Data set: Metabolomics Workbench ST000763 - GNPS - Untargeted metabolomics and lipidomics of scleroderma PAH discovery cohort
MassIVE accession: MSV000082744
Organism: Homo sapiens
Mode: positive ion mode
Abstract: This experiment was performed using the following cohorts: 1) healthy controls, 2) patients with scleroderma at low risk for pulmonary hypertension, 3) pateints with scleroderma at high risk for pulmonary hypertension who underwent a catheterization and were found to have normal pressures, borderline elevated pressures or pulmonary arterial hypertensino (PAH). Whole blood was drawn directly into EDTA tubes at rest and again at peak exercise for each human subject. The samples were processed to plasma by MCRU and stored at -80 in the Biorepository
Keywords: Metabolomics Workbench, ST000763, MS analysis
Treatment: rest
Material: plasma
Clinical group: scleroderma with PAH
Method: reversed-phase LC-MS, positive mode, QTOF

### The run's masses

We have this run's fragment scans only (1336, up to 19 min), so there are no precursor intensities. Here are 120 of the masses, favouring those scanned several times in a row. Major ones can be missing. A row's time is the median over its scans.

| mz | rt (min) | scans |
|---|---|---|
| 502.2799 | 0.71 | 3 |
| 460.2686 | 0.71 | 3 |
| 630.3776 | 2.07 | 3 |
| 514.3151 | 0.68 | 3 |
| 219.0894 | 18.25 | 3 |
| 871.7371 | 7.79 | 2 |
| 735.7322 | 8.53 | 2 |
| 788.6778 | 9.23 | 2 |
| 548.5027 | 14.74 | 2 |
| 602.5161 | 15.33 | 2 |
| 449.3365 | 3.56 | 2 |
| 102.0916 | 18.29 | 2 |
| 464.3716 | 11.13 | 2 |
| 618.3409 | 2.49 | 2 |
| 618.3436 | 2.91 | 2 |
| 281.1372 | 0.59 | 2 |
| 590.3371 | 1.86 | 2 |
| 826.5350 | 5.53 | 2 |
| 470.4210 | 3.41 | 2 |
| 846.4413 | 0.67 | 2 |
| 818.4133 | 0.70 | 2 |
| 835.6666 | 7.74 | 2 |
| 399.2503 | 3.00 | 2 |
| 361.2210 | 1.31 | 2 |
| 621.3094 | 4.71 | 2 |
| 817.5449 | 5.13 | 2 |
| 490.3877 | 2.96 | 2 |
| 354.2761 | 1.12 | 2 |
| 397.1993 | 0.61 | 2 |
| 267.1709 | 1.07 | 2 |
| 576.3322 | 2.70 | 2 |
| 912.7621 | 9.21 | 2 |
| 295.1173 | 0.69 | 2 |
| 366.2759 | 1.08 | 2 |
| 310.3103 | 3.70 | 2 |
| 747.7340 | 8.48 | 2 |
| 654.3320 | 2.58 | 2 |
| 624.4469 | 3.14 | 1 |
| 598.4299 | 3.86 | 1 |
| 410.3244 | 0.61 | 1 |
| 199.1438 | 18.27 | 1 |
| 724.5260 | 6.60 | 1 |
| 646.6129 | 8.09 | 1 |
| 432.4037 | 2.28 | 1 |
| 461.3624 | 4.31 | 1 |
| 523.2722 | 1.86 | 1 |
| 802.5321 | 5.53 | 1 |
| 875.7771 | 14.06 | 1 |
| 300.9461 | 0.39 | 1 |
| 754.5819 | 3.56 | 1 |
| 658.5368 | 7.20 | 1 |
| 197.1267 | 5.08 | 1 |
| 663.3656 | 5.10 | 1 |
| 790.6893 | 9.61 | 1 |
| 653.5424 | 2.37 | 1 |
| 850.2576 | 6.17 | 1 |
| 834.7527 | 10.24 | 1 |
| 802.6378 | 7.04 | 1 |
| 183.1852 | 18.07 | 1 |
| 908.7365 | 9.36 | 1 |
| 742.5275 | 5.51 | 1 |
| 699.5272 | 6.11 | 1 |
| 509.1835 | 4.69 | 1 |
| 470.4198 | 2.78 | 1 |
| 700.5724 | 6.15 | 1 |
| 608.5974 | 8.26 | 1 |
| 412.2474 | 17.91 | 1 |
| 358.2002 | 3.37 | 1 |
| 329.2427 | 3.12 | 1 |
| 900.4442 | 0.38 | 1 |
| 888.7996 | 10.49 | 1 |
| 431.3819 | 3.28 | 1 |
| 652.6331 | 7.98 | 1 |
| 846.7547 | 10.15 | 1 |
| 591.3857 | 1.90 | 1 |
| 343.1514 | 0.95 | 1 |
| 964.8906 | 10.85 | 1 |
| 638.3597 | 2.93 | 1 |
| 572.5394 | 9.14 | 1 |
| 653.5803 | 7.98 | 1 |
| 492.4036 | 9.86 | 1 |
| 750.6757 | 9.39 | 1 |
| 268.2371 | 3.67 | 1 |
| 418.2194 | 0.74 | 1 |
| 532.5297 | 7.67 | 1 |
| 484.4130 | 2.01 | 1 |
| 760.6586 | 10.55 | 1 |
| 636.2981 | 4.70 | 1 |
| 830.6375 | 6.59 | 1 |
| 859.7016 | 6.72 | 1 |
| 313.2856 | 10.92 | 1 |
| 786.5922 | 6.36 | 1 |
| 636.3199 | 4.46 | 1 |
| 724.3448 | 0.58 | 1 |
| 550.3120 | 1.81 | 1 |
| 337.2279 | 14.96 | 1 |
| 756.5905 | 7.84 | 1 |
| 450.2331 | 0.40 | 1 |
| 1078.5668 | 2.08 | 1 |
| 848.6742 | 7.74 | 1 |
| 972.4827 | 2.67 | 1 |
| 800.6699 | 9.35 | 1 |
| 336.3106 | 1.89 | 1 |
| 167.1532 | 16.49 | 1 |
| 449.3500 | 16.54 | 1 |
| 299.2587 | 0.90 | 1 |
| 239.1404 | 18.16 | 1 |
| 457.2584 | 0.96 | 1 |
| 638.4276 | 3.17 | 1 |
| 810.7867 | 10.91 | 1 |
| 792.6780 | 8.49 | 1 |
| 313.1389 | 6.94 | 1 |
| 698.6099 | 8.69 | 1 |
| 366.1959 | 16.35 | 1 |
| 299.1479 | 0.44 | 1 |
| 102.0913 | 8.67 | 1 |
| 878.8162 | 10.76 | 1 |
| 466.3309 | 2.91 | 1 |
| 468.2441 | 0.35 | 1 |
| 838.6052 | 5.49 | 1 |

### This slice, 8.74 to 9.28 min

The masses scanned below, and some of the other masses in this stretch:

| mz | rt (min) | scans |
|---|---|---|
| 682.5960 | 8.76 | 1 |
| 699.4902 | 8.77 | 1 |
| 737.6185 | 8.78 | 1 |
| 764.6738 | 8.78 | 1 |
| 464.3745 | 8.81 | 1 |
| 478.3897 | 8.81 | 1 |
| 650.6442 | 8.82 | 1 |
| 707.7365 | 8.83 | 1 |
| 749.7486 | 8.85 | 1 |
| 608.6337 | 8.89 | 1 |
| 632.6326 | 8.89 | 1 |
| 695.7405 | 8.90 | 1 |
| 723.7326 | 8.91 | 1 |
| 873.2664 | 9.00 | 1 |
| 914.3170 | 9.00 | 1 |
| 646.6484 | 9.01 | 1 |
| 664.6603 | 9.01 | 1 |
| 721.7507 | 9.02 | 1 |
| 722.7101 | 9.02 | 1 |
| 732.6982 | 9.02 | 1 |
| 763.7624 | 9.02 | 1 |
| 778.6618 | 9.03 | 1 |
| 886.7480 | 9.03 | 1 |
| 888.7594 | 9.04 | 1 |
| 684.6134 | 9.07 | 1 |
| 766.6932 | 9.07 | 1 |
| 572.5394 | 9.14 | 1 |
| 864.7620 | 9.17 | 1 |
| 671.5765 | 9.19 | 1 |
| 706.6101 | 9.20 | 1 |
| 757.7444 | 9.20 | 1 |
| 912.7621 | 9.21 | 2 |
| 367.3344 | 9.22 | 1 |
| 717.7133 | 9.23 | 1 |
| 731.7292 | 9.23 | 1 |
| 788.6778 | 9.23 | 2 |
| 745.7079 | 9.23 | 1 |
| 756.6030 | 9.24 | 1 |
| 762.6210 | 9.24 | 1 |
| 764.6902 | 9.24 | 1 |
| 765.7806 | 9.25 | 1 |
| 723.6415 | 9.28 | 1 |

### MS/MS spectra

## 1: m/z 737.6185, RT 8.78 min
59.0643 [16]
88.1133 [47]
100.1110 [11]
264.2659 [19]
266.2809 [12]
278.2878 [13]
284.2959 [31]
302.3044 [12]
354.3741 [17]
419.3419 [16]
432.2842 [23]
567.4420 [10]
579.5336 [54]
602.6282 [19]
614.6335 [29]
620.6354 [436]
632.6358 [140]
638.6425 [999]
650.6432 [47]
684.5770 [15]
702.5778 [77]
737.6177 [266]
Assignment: Composition C47H81N2O4+; not identified further. Another ion of the same compound would help confirm this. Much of the strong signal is not assigned to this ion.

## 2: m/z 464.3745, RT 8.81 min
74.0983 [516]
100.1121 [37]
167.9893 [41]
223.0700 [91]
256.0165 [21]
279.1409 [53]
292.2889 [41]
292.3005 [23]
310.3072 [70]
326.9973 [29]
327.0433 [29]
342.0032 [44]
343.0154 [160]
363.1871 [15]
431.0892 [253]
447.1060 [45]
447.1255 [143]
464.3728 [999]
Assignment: Tentative composition C28H50NO4+. This scan alone may not settle the call.

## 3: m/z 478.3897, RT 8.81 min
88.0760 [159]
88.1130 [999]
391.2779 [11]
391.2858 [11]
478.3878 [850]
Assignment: Tentative composition C29H52NO4+. This scan alone may not settle the call. Confidence 0.86.
Assigned peaks:
  88.0760 = C4H10NO+
  88.1130 = C5H14N+
  478.3878 = C29H52NO4+ precursor

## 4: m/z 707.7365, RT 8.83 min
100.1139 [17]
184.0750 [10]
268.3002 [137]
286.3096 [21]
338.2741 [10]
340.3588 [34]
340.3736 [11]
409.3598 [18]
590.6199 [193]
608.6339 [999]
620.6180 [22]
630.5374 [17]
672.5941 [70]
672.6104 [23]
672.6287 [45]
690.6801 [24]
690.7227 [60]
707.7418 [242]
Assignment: Ranked ion formulas (unconfirmed): C46H95N2O2+ 0.25.

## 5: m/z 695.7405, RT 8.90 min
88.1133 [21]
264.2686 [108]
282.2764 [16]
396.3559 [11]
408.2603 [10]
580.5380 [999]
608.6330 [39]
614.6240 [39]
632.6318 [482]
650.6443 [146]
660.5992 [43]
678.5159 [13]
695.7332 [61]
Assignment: Reads as inorganic or metal-containing ion. Confidence 0.80.

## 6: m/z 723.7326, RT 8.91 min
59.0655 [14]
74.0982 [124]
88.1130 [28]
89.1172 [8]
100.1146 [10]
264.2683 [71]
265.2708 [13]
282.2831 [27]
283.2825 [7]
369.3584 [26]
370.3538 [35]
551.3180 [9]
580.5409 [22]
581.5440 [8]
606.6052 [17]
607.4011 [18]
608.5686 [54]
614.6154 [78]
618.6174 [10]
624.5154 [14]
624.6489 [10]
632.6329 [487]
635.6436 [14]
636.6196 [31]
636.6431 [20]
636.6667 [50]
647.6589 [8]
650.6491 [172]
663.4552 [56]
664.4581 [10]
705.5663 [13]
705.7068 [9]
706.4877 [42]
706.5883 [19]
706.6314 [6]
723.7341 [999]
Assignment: Ranked ion formulas (unconfirmed): C46H95N2O3+ 0.20. By mass alone: 88.1130 C5H14N+.

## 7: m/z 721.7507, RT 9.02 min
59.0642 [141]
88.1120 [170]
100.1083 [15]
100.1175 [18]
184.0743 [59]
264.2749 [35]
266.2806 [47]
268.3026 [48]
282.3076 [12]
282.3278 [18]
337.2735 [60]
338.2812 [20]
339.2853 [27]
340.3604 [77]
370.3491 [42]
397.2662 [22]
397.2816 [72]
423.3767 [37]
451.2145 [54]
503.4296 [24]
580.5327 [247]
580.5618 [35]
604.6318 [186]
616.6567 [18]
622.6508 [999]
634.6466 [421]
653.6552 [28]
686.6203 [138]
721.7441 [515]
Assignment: Ranked ion formulas (unconfirmed): C47H97N2O2+ 0.20. By mass alone: 88.1120 C5H14N+.

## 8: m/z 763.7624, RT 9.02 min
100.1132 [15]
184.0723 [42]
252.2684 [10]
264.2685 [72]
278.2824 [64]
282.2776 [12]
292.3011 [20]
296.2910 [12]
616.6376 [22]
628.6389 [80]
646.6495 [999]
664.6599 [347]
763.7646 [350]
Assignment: Likely formula C49H95NO3 ([M+NH4]+, ion C49H99N2O3+). Confidence 0.75.
Assigned peaks:
  264.2685 = C18H34N+
  646.6495 = C43H84NO2+ (C6H15NO lost)
  664.6599 = C43H86NO3+ (C6H13N lost)
  763.7646 = C49H99N2O3+ precursor

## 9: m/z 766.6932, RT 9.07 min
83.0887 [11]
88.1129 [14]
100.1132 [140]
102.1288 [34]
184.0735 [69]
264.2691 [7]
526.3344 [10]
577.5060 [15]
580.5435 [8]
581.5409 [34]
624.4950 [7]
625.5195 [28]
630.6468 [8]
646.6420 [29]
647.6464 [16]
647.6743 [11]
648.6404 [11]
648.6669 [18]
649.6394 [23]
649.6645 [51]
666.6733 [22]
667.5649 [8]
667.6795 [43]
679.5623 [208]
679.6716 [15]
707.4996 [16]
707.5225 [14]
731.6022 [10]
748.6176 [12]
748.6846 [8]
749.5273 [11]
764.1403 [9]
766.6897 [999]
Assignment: By mass alone: 102.1288 C6H16N+, 100.1132 C6H14N+, 88.1129 C5H14N+.

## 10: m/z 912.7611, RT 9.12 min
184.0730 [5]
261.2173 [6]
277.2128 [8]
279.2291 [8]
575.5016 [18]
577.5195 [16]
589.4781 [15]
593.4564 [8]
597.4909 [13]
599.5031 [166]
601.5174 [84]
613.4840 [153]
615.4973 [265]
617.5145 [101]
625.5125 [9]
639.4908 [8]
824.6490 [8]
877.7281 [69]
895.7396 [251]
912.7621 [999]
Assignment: Tentative composition C57H102NO7+.
Assigned peaks:
  575.5016 = C37H67O4+
  577.5195 = C37H69O4+
  597.4909 = C39H65O4+
  599.5031 = C39H67O4+
  601.5174 = C39H69O4+
  613.4840 = C39H65O5+
  615.4973 = C39H67O5+
  617.5145 = C39H69O5+
  877.7281 = C57H97O6+ (H2O + NH3 lost)
  895.7396 = C57H99O7+ (NH3 lost)
  912.7621 = C57H102NO7+ precursor

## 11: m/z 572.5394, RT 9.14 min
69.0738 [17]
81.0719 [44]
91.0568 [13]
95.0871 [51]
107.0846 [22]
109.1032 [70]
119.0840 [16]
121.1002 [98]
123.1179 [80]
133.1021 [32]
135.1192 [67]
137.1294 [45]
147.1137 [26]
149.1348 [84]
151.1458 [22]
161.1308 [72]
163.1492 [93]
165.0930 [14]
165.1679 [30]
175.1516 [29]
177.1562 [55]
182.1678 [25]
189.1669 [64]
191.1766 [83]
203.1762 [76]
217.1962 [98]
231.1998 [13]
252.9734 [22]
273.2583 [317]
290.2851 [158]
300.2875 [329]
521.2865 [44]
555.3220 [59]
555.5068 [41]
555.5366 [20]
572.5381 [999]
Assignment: By mass alone: 163.1492 C12H19+, 133.1021 C10H13+, 123.1179 C9H15+.

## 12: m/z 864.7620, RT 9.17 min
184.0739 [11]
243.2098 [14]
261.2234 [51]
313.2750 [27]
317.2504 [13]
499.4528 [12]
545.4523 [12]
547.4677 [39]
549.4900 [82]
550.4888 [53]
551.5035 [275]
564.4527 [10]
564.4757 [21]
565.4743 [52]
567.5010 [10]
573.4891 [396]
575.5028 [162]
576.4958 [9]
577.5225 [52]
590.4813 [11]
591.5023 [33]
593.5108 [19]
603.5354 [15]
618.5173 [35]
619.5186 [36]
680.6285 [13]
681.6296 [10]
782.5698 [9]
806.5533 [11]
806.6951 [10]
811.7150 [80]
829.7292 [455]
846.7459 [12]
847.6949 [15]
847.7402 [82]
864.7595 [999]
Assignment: Likely formula C53H98O7 ([M+NH4]+, ion C53H102NO7+). Confidence 0.80.
Assigned peaks:
  261.2234 = C18H29O+
  313.2750 = C19H37O3+
  549.4900 = C35H65O4+
  551.5035 = C35H67O4+
  565.4743 = C34H63NO5+•
  575.5028 = C37H67O4+
  577.5225 = C37H69O4+
  591.5023 = C37H67O5+
  593.5108 = C37H69O5+
  811.7150 = C53H95O5+ (2 H2O + NH3 lost)
  829.7292 = C53H97O6+ (H2O + NH3 lost)
  847.7402 = C53H99O7+ (NH3 lost)
  864.7595 = C53H102NO7+ precursor

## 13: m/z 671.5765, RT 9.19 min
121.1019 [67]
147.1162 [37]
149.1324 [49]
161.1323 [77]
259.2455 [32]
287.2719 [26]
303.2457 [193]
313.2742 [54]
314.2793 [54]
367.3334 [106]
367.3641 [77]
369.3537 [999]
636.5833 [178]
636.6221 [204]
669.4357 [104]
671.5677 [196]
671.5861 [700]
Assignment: A weak lead: CE 20:5, C47H74O2, [M+H]+. This scan alone may not settle the call. Confidence 0.68.
Assigned peaks:
  121.1019 = C9H13+
  149.1324 = C11H17+
  161.1323 = C12H17+
  369.3537 = C27H45+

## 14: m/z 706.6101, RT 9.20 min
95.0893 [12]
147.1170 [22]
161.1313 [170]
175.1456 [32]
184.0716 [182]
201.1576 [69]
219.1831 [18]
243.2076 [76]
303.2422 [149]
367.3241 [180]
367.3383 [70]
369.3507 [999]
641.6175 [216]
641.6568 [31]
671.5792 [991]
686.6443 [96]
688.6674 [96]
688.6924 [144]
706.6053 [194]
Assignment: Probably CE 20:4;O, C47H76O3, as [M+NH4]+. Confidence 0.88.
Assigned peaks:
  367.3241 = C26H41N+•
  367.3383 = C27H43+
  369.3507 = C27H45+
  671.5792 = C47H75O2+ (H2O + NH3 lost)

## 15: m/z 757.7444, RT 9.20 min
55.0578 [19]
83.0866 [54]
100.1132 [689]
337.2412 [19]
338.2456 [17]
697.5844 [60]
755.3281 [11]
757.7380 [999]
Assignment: By mass alone: 100.1132 C6H14N+, 83.0866 C6H11+.

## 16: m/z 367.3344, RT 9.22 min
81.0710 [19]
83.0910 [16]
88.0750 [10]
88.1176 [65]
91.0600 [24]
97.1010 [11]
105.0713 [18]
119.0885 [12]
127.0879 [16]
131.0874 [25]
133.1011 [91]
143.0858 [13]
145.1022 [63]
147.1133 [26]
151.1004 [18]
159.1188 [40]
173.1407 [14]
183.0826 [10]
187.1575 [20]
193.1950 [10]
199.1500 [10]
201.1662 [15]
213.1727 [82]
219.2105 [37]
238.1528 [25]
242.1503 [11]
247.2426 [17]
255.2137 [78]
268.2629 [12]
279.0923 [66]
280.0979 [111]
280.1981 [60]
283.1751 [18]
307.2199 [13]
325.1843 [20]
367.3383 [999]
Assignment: Tentative composition C27H43+. This scan alone may not settle the call.

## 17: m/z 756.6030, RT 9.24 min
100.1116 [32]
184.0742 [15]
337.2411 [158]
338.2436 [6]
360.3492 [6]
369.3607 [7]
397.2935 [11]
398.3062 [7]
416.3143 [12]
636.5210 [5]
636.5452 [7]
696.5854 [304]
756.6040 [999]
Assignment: Mass differences fit C2H4O2 to 696.5854. By mass alone: 100.1116 C6H14N+.

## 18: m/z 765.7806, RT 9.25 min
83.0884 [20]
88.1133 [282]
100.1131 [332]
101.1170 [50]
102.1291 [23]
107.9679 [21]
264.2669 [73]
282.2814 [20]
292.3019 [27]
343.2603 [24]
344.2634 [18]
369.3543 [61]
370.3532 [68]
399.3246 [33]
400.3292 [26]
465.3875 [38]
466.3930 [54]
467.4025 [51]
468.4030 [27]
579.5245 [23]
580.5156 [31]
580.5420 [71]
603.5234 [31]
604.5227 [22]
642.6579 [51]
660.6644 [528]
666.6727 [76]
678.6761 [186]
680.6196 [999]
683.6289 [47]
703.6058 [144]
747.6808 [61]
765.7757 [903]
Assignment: By mass alone: 100.1131 C6H14N+, 88.1133 C5H14N+.

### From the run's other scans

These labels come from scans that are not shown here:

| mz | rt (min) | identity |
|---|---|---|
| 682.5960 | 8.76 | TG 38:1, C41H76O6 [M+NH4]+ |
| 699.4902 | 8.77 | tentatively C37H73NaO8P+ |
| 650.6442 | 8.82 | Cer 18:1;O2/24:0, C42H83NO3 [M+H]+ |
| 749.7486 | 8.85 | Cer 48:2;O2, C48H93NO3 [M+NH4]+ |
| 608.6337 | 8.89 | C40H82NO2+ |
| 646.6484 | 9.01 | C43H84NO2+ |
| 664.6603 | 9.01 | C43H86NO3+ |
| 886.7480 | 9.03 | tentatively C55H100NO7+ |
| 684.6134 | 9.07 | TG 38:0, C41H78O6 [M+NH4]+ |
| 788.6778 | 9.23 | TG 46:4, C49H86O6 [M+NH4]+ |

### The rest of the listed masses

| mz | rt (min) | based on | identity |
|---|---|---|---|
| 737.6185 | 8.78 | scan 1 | probably C47H81N2O4+ (the spectrum may be mixed) |
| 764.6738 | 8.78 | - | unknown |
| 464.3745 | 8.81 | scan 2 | tentatively C28H50NO4+ |
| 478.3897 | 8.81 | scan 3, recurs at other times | tentatively C29H52NO4+ (perhaps background, or a peak's tail) |
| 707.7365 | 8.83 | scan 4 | unknown |
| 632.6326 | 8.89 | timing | probably [M+H-H2O]+ of the molecule that gives 650.6442 (Cer 18:1;O2/24:0) |
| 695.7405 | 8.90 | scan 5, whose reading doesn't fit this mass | unknown |
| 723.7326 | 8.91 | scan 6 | unknown |
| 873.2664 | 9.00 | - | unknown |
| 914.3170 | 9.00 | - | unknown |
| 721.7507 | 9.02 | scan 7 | unknown |
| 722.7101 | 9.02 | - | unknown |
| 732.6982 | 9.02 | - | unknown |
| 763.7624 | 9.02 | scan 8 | probably C49H95NO3 [M+NH4]+ |
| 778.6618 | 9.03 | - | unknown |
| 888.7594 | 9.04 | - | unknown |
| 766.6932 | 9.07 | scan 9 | unknown |
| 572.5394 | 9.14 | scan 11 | unknown |
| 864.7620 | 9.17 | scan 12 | probably C53H98O7 [M+NH4]+ |
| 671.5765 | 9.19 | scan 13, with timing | tentatively CE 20:5, C47H74O2 [M+H]+, though it may just be [M+H-H2O]+ of the molecule that gives 706.6101 (likely CE 20:4;O) |
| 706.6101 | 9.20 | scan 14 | likely CE 20:4;O, C47H76O3 [M+NH4]+ |
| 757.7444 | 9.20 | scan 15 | unknown |
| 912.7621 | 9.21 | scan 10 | tentatively C57H102NO7+ |
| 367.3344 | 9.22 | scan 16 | tentatively C27H43+ |
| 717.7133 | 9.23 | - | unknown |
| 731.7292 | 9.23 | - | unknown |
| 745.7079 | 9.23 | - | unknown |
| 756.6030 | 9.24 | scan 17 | unknown |
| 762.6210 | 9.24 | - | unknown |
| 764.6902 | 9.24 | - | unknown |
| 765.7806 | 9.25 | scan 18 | unknown |
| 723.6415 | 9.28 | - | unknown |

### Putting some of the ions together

- At 8.82 min, 2 masses probably come from one molecule, Cer 18:1;O2/24:0 (C42H83NO3): 650.6442 [M+H]+ and 632.6326 [M+H-H2O]+.